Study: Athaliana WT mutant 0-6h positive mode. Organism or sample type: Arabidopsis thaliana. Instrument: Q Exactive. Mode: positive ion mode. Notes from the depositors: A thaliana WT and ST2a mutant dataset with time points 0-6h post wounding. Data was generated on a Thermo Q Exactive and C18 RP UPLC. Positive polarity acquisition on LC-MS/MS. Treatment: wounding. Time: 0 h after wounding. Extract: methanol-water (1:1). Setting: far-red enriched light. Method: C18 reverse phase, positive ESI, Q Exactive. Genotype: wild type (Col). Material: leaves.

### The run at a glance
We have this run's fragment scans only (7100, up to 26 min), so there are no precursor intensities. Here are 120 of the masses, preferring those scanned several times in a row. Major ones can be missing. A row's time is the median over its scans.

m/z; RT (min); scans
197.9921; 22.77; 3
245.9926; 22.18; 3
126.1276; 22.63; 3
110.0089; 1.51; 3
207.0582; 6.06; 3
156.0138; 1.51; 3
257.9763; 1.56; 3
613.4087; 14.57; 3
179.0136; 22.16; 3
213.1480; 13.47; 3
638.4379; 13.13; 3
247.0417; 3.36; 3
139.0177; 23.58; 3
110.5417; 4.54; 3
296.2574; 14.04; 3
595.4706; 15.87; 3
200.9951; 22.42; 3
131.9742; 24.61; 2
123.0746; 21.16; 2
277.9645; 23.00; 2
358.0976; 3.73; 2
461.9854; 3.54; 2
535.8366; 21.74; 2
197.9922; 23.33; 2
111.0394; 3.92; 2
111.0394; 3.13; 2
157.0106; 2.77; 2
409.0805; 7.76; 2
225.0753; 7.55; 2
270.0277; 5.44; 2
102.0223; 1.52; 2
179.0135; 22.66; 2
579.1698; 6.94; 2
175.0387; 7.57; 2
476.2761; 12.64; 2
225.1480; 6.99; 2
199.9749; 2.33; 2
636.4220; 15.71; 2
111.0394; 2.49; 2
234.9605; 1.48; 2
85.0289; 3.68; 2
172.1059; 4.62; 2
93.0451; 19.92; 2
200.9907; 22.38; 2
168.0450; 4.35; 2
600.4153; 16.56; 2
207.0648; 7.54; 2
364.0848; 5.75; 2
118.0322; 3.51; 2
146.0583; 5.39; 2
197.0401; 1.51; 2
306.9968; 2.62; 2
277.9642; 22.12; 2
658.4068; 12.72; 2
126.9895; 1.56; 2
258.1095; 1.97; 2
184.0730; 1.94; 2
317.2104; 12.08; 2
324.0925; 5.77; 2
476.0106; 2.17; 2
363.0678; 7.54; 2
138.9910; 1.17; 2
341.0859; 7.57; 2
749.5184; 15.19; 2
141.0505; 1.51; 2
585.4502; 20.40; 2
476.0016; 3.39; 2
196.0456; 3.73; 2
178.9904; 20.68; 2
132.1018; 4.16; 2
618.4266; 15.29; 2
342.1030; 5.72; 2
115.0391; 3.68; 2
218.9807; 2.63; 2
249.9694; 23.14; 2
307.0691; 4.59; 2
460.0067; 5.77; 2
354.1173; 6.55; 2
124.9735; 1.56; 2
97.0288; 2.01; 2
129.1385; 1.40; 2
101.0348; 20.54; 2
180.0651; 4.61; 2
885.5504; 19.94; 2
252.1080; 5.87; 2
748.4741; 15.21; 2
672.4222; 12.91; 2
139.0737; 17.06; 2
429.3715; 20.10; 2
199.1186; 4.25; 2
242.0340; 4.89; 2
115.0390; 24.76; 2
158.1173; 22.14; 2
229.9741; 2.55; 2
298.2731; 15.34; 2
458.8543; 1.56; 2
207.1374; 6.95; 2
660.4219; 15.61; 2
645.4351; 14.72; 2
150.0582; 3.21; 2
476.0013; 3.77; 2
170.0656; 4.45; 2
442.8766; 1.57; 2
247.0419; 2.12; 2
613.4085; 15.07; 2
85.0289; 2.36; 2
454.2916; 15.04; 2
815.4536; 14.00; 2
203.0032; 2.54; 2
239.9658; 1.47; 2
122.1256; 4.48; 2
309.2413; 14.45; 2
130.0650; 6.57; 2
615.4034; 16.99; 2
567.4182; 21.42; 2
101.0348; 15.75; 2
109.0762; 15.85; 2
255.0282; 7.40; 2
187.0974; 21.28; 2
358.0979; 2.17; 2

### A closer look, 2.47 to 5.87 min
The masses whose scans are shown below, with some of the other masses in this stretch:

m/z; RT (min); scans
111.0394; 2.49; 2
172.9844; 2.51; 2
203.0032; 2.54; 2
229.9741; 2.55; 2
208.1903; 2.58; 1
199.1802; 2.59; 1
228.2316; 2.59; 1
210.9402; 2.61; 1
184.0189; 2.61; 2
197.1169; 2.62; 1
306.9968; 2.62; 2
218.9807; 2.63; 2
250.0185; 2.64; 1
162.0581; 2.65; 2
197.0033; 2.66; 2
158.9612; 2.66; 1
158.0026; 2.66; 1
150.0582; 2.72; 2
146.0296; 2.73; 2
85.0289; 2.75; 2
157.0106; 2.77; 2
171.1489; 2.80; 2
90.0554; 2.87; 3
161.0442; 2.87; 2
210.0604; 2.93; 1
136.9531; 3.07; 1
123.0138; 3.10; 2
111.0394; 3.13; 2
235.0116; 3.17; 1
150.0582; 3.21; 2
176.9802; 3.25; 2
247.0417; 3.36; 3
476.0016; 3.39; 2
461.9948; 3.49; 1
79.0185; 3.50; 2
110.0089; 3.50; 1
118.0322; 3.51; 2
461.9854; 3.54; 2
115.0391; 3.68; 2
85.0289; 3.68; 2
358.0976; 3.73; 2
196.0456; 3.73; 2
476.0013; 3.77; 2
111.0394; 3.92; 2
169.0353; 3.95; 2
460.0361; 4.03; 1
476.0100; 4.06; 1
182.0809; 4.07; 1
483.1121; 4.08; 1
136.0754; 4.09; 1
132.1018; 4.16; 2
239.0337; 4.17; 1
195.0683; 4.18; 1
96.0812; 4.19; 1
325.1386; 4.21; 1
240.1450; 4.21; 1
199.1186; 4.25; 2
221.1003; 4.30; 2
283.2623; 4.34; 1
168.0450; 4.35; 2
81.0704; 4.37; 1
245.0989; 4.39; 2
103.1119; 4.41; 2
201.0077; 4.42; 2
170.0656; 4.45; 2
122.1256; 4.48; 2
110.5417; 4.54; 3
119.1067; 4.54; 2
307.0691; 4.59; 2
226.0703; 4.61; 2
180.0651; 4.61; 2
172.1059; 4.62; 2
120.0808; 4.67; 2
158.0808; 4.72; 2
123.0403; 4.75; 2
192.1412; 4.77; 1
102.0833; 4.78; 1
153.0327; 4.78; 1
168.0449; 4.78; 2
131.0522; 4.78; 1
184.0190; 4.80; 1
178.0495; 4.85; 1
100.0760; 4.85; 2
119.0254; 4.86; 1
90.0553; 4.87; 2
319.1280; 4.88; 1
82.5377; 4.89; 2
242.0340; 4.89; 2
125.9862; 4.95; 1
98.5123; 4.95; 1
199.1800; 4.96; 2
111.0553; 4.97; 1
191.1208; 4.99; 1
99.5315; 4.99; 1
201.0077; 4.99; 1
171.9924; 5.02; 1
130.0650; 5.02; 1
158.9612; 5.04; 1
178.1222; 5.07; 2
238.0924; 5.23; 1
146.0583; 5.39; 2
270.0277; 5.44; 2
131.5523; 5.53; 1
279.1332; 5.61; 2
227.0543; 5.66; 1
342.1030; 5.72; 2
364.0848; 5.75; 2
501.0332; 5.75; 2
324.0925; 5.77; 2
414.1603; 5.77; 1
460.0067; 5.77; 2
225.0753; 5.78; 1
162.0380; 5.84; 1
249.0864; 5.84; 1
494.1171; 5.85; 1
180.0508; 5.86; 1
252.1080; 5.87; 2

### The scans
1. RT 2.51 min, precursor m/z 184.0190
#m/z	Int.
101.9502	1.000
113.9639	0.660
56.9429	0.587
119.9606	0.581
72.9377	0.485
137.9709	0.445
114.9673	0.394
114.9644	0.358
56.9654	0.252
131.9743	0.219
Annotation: Likely inorganic or metal-containing ion.

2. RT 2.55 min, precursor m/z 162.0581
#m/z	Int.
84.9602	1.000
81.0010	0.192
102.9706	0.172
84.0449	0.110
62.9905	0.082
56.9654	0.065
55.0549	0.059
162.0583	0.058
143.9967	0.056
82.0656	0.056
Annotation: Best ion formula, uncertain: C6H12NO2S+. Much of the strong signal is not assigned to this ion.

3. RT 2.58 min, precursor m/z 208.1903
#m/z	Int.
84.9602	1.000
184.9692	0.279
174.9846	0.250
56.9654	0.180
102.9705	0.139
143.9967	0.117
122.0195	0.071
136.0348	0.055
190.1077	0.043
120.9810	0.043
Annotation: Likely inorganic or metal-containing ion.

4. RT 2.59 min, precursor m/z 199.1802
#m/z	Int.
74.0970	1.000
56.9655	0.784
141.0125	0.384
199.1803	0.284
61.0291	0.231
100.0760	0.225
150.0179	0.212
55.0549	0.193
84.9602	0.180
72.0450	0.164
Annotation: C11H23N2O+; most likely C11H22N2O as [M+H]+. No structure assigned. Much of the strong signal is not assigned to this ion.

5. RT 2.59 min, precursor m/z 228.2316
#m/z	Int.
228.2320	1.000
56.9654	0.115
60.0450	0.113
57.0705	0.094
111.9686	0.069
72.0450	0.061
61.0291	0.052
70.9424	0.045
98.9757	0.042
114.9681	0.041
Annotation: C14H30NO+; most likely C14H29NO as [M+H]+. No structure assigned.

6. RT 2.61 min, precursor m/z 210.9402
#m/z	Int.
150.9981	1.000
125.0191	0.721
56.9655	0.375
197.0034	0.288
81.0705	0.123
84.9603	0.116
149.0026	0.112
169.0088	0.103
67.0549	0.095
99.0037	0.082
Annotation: No annotation.

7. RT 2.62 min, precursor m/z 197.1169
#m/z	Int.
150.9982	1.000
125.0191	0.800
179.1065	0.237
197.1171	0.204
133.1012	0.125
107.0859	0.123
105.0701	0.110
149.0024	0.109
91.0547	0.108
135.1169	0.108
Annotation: C11H17O3+; most likely C11H16O3 as [M+H]+. No structure assigned. Much of the strong signal is not assigned to this ion.

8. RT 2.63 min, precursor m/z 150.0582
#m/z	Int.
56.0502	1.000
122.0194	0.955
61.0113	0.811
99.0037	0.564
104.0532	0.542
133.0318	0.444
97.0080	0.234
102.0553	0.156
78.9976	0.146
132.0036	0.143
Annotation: Likely Methionine, CSCCC(N)C(=O)O (C5H11NO2S, [M+H]+). Likely class: Carboxylic acids and derivatives.
Chance of each structure for C5H11NO2S [M+H]+:
  90% Methionine, CSCCC(N)C(=O)O
  10% something else
Annotated peaks:
  133.0318: C5H9O2S+ loss of NH3
  104.0532: C4H10NS+ loss of CH2O2
  102.0553: C4H8NO2+ loss of CH4S
  61.0113: C2H5S+ loss of C3H7NO2
  56.0502: C3H6N+ loss of C2H6O2S

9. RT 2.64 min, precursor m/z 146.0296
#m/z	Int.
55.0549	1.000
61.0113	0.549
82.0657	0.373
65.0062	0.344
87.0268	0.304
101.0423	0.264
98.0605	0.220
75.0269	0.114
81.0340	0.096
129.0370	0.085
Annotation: By mass alone: 82.0657 C5H8N+, 81.0340 C5H5O+, 55.0549 C4H7+.

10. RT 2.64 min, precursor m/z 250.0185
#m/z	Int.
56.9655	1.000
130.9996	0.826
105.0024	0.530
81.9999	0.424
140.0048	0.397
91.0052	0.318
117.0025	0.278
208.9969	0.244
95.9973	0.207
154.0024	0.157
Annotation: Unknown.

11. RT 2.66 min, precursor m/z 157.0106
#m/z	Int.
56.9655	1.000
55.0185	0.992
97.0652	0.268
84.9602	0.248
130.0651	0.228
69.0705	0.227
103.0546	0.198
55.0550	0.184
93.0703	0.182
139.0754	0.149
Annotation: By mass alone: 55.0185 C3H3O+.

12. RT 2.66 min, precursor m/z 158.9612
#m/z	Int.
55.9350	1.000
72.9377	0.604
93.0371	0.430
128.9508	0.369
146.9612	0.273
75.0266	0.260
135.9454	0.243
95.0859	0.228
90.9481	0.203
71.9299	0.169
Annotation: Likely inorganic or metal-containing ion.

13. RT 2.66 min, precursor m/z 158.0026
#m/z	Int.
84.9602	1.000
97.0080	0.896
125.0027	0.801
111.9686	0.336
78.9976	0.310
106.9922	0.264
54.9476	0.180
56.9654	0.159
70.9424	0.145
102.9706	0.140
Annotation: Likely calcium adduct ion: CaC6H4N3+.

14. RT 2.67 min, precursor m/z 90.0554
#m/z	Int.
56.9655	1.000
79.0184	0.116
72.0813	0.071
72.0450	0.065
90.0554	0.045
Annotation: Best ion formula, uncertain: C3H8NO2+. Much of the strong signal is not assigned to this ion.

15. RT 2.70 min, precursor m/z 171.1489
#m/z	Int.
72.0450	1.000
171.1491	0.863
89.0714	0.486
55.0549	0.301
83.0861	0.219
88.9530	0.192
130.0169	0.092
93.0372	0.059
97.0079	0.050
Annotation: C9H19N2O+; most likely C9H18N2O as [M+H]+. No structure assigned.
Chance of each structure for C9H18N2O [M+H]+:
  37% 3-Cyclohexyl-1,1-dimethylurea, CN(C)C(=O)NC1CCCCC1
  63% something else
Annotated peaks:
  171.1491: C9H19N2O+ (precursor)
  89.0714: C3H9N2O+ loss of C6H10
  83.0861: C6H11+ loss of C3H8N2O
  72.0450: C3H6NO+ loss of C6H13N
  55.0549: C4H7+

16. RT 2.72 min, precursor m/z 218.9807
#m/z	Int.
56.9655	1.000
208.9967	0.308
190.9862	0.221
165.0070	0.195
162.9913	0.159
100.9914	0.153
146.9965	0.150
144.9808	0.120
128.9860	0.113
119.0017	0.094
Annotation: Likely calcium adduct ion: CaC5H7O7+.

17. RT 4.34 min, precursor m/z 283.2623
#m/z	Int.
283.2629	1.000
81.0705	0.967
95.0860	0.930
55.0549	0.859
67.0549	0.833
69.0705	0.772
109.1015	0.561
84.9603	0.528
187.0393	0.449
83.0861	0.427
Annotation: C18H35O2+; most likely C18H34O2 as [M+H]+. No structure assigned.
Annotated peaks:
  283.2629: C18H35O2+ (precursor)
  109.1015: C8H13+
  95.0860: C7H11+
  83.0861: C6H11+
  81.0705: C6H9+
  69.0705: C5H9+
  67.0549: C5H7+
  55.0549: C4H7+

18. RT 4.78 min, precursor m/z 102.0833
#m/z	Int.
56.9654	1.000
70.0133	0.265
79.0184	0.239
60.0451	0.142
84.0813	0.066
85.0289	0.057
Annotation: Not annotated.

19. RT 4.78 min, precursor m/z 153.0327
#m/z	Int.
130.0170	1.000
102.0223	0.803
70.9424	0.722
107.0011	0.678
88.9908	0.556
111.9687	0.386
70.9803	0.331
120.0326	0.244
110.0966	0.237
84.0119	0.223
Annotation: No annotation.

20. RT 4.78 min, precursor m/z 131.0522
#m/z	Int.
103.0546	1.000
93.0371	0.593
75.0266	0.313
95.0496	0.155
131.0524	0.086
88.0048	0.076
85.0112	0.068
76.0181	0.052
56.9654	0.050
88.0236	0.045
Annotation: Best ion formula, uncertain: C6H11OS+.
Chance of each structure for C6H10OS [M+H]+:
  7% S-[(Z)-but-2-en-2-yl] ethanethioate, CC=C(C)SC(C)=O
  5% 3-ethyl-3-methylthietan-2-one, CCC1(C)CSC1=O
  88% something else
Annotated peaks:
  131.0524: C6H11OS+ (precursor)
  95.0496: C6H7O+
  93.0371: C3H9OS+ loss of C3H2
  85.0112: C4H5S+ loss of C2H6O
  75.0266: C3H7S+ loss of C3H4O

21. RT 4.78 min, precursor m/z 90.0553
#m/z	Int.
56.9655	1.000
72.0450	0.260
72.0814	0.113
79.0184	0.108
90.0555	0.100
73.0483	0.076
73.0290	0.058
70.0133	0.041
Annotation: C3H8NO2+; most likely C3H7NO2 as [M+H]+. No structure assigned. Much of the strong signal is not assigned to this ion.

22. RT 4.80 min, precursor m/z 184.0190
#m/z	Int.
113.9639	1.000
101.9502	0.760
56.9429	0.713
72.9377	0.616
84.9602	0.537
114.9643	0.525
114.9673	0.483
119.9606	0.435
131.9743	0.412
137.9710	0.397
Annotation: Best ion formula, uncertain: C6H11KNOS+. Another ion of the same compound would help confirm this. Much of the strong signal is not assigned to this ion.

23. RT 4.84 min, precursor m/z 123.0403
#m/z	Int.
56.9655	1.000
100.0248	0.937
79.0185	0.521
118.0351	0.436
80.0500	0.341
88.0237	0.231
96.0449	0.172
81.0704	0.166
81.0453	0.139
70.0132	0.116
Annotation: Likely magnesium adduct ion: MgC4H7N2O+. This scan alone may not settle the call.

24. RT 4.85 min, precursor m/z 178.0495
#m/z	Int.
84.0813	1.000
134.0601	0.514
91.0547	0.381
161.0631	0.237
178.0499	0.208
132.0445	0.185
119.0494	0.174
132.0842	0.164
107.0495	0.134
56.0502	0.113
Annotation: C9H8NO3+; most likely C9H7NO3 as [M+H]+. No structure assigned.

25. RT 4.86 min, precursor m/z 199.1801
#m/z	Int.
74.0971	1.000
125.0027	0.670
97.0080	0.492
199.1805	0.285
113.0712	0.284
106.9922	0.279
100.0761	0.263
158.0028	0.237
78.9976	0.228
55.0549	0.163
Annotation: C11H23N2O+; most likely C11H22N2O as [M+H]+. No structure assigned.

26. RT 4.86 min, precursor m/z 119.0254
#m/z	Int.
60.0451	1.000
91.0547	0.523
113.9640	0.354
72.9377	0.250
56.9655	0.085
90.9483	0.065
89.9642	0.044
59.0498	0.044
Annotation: Not annotated.

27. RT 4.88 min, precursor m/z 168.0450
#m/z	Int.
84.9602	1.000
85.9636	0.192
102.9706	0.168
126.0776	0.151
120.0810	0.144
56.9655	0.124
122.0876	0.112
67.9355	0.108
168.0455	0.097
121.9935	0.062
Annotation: C6H11NNaOS+; most likely C6H11NOS as [M+Na]+. No structure assigned. Another ion of the same compound would help confirm this.

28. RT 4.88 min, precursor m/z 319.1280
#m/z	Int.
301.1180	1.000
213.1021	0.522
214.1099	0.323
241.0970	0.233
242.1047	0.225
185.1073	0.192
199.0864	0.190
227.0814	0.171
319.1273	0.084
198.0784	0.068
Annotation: Likely metal adduct ion.

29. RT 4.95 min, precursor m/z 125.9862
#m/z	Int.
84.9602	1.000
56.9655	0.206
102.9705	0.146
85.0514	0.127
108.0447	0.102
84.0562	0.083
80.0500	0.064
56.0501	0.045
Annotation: Likely calcium adduct ion: CaC3H4NO2+.

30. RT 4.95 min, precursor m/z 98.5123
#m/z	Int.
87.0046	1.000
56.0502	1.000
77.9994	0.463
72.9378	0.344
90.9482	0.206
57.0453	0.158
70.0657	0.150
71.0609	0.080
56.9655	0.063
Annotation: No confident match or formula.

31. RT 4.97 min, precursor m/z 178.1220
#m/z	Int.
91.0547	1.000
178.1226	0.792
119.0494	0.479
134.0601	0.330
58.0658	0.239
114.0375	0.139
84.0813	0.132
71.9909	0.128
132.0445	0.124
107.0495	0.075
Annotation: C11H16NO+; most likely C11H16NO as [M]+. No structure assigned.
Annotated peaks:
  178.1226: C11H16NO+ (precursor)
  134.0601: C8H8NO+ loss of C3H8
  119.0494: C8H7O+ loss of C3H9N
  107.0495: C7H7O+ loss of C4H9N
  91.0547: C7H7+ loss of C4H9NO
  84.0813: C5H10N+ loss of C6H6O
  58.0658: C3H8N+

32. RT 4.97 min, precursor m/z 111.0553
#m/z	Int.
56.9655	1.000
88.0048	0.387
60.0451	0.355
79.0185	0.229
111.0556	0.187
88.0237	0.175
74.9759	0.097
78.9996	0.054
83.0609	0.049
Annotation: Best ion formula, uncertain: C5H7N2O+. This scan alone may not settle the call. Much of the strong signal is not assigned to this ion.

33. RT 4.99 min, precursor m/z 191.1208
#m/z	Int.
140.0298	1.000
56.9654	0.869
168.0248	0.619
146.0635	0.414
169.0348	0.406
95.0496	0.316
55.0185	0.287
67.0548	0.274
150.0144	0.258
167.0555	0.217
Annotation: Mass differences fit C2H7N to 146.0635.

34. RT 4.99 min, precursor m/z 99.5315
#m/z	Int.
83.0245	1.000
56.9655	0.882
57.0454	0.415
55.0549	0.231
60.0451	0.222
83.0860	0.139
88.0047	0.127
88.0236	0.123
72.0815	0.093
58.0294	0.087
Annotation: Unassigned.

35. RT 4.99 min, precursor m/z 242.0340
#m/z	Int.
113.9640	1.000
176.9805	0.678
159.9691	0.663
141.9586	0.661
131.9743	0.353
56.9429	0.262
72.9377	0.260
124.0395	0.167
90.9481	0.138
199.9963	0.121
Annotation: Likely inorganic or metal-containing ion.

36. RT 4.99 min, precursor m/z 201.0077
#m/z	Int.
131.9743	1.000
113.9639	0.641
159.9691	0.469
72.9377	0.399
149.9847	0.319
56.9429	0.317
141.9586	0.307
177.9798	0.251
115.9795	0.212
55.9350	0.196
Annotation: Likely inorganic or metal-containing ion.

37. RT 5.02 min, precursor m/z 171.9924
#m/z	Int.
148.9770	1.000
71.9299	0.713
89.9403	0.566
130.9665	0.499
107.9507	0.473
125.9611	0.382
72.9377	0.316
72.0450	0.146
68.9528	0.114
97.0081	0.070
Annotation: Likely inorganic or metal-containing ion.

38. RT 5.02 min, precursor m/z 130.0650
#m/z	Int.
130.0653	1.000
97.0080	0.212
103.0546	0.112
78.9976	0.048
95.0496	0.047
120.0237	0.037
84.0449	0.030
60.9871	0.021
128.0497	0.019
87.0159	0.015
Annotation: The ion is C9H8N+.

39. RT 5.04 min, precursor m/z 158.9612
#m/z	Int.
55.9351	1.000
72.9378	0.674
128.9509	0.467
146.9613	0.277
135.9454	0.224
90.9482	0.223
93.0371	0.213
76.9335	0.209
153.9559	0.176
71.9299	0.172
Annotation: Likely inorganic or metal-containing ion.

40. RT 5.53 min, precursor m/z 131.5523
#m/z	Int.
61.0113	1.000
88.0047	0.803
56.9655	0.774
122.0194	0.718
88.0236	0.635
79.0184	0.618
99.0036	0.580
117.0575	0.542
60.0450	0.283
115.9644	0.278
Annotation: No annotation.

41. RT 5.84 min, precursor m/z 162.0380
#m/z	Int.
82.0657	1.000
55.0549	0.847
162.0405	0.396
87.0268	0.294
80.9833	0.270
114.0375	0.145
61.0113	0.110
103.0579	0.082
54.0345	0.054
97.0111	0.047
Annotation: C6H12NS2+; most likely C6H11NS2 as [M+H]+. No structure assigned. Likely class: Isothiocyanates.
Chance of each structure for C6H11NS2 [M+H]+:
  12% Erucin, CSCCCCN=C=S
  88% something else
Annotated peaks:
  162.0405: C6H12NS2+ (precursor)
  114.0375: C5H8NS+ loss of CH4S
  103.0579: C5H11S+ loss of CHNS
  97.0111: C5H5S+
  87.0268: C4H7S+ loss of C2H5NS
  82.0657: C5H8N+ loss of CH4S2
  80.9833: CH5S2+ loss of C5H7N
  61.0113: C2H5S+
  55.0549: C4H7+
  54.0345: C3H4N+

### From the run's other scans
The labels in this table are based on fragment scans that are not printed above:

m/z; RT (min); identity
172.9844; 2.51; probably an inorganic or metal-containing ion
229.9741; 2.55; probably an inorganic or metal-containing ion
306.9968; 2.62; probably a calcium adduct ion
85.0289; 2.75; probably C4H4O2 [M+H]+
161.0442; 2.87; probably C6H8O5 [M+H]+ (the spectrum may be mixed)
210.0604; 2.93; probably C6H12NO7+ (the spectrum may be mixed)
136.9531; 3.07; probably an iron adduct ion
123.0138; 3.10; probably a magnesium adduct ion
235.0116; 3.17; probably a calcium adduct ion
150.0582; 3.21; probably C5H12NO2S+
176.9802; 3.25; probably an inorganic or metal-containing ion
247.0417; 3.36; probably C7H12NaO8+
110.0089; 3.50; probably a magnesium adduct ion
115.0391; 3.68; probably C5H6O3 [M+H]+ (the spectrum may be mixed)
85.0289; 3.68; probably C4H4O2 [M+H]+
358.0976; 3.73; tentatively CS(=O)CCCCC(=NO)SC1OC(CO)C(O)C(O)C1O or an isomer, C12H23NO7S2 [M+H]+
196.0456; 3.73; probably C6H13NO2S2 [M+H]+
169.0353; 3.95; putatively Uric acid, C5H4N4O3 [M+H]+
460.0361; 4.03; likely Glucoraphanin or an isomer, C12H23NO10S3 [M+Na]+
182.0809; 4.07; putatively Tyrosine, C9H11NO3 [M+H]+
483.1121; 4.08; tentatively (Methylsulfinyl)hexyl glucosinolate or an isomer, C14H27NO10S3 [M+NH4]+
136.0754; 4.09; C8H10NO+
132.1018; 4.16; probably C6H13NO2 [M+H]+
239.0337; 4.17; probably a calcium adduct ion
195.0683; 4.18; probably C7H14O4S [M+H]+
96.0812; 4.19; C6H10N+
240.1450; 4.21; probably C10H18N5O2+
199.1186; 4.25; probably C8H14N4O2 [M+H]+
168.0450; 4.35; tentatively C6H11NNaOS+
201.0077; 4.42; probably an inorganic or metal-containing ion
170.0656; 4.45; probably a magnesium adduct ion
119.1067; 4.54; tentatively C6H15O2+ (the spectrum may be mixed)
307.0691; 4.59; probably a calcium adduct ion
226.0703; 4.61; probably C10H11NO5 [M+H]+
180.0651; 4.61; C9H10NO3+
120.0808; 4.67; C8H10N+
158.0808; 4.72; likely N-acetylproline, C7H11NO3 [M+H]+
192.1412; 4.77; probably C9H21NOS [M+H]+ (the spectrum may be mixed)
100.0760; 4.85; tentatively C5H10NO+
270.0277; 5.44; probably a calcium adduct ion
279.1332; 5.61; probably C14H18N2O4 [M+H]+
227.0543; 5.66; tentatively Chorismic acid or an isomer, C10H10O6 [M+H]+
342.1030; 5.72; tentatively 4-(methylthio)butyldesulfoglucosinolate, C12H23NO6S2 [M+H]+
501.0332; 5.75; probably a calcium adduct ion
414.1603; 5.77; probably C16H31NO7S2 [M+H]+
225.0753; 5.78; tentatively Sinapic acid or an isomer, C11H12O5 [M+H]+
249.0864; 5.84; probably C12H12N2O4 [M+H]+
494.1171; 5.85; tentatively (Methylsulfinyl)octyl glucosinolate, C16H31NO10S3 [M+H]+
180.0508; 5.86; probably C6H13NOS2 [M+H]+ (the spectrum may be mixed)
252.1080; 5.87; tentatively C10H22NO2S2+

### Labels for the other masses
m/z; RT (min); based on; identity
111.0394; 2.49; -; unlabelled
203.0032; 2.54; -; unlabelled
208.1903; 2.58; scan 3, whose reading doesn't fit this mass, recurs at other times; unlabelled (perhaps background, or a peak's tail)
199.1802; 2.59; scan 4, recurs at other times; probably C11H22N2O [M+H]+ (the spectrum may be mixed) (perhaps background, or a peak's tail)
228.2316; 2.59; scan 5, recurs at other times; probably C14H29NO [M+H]+ (perhaps background, or a peak's tail)
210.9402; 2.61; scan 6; unlabelled
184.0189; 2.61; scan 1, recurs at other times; probably an inorganic or metal-containing ion (perhaps background, or a peak's tail)
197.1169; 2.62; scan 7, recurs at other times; probably C11H16O3 [M+H]+ (the spectrum may be mixed) (perhaps background, or a peak's tail)
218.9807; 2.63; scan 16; probably a calcium adduct ion
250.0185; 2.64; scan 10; unlabelled
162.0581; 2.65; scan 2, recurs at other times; tentatively C6H12NO2S+ (the spectrum may be mixed) (perhaps background, or a peak's tail)
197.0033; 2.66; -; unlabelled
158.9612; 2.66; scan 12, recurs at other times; probably an inorganic or metal-containing ion (perhaps background, or a peak's tail)
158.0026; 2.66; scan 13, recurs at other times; probably a calcium adduct ion (perhaps background, or a peak's tail)
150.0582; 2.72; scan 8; likely Methionine, C5H11NO2S [M+H]+
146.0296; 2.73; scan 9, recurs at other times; unlabelled (perhaps background, or a peak's tail)
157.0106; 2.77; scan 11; unlabelled
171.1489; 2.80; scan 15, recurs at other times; probably C9H18N2O [M+H]+ (perhaps background, or a peak's tail)
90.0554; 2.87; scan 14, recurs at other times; tentatively C3H8NO2+ (the spectrum may be mixed) (perhaps background, or a peak's tail)
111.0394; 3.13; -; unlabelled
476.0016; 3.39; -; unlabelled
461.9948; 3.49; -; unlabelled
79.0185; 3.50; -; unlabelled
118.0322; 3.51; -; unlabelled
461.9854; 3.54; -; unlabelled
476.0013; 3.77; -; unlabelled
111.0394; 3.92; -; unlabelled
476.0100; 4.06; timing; probably [M+K]+ of the molecule that gives 460.0361 (likely Glucoraphanin or an isomer)
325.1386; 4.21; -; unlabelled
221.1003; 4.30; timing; probably [M+Na]+ of the molecule that gives 199.1186 (C8H14N4O2)
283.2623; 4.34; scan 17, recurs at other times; probably C18H34O2 [M+H]+ (perhaps background, or a peak's tail)
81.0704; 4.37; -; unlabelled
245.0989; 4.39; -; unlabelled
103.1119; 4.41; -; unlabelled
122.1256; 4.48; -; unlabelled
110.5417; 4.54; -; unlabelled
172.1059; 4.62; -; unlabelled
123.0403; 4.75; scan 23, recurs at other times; probably a magnesium adduct ion (perhaps background, or a peak's tail)
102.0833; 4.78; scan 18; unlabelled
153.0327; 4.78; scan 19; unlabelled
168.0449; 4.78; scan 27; probably C6H11NOS [M+Na]+
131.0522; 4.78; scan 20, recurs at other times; tentatively C6H11OS+ (perhaps background, or a peak's tail)
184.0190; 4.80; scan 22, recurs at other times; tentatively C6H11KNOS+ (the spectrum may be mixed) (perhaps background, or a peak's tail)
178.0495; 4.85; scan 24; probably C9H7NO3 [M+H]+
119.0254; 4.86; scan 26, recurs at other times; unlabelled (perhaps background, or a peak's tail)
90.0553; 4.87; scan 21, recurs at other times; probably C3H7NO2 [M+H]+ (the spectrum may be mixed) (perhaps background, or a peak's tail)
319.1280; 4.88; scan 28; probably a metal adduct ion
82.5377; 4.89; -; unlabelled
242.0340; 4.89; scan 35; probably an inorganic or metal-containing ion
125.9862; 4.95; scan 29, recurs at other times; probably a calcium adduct ion (perhaps background, or a peak's tail)
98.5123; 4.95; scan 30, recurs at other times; unlabelled (perhaps background, or a peak's tail)
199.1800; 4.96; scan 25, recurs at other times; probably C11H22N2O [M+H]+ (perhaps background, or a peak's tail)
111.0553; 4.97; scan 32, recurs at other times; tentatively C5H7N2O+ (the spectrum may be mixed) (perhaps background, or a peak's tail)
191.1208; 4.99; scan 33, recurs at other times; unlabelled (perhaps background, or a peak's tail)
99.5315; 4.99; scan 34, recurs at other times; unlabelled (perhaps background, or a peak's tail)
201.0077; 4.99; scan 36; probably an inorganic or metal-containing ion
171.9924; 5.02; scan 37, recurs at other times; probably an inorganic or metal-containing ion (perhaps background, or a peak's tail)
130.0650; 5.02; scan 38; probably C9H8N+
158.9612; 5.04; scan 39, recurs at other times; probably an inorganic or metal-containing ion (perhaps background, or a peak's tail)
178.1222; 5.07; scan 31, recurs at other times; probably C11H16NO [M]+ (perhaps background, or a peak's tail)
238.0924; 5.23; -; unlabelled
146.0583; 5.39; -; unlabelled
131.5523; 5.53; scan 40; unlabelled
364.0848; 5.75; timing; probably [M+Na]+ of the molecule that gives 342.1030 (tentatively 4-(methylthio)butyldesulfoglucosinolate)
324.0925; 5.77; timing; probably [M+H-H2O]+ of the molecule that gives 342.1030 (tentatively 4-(methylthio)butyldesulfoglucosinolate)
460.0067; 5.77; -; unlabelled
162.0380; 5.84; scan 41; probably C6H11NS2 [M+H]+

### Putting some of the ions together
- At 4.03 min, 2 masses probably come from one molecule, likely Glucoraphanin or an isomer (C12H23NO10S3): 460.0361 [M+Na]+ and 476.0100 [M+K]+.
- At 4.25 min, 2 masses probably come from one molecule, C8H14N4O2: 199.1186 [M+H]+ and 221.1003 [M+Na]+.
- At 5.72 min, 3 masses probably come from one molecule, tentatively 4-(methylthio)butyldesulfoglucosinolate (C12H23NO6S2): 342.1030 [M+H]+, 364.0848 [M+Na]+ and 324.0925 [M+H-H2O]+.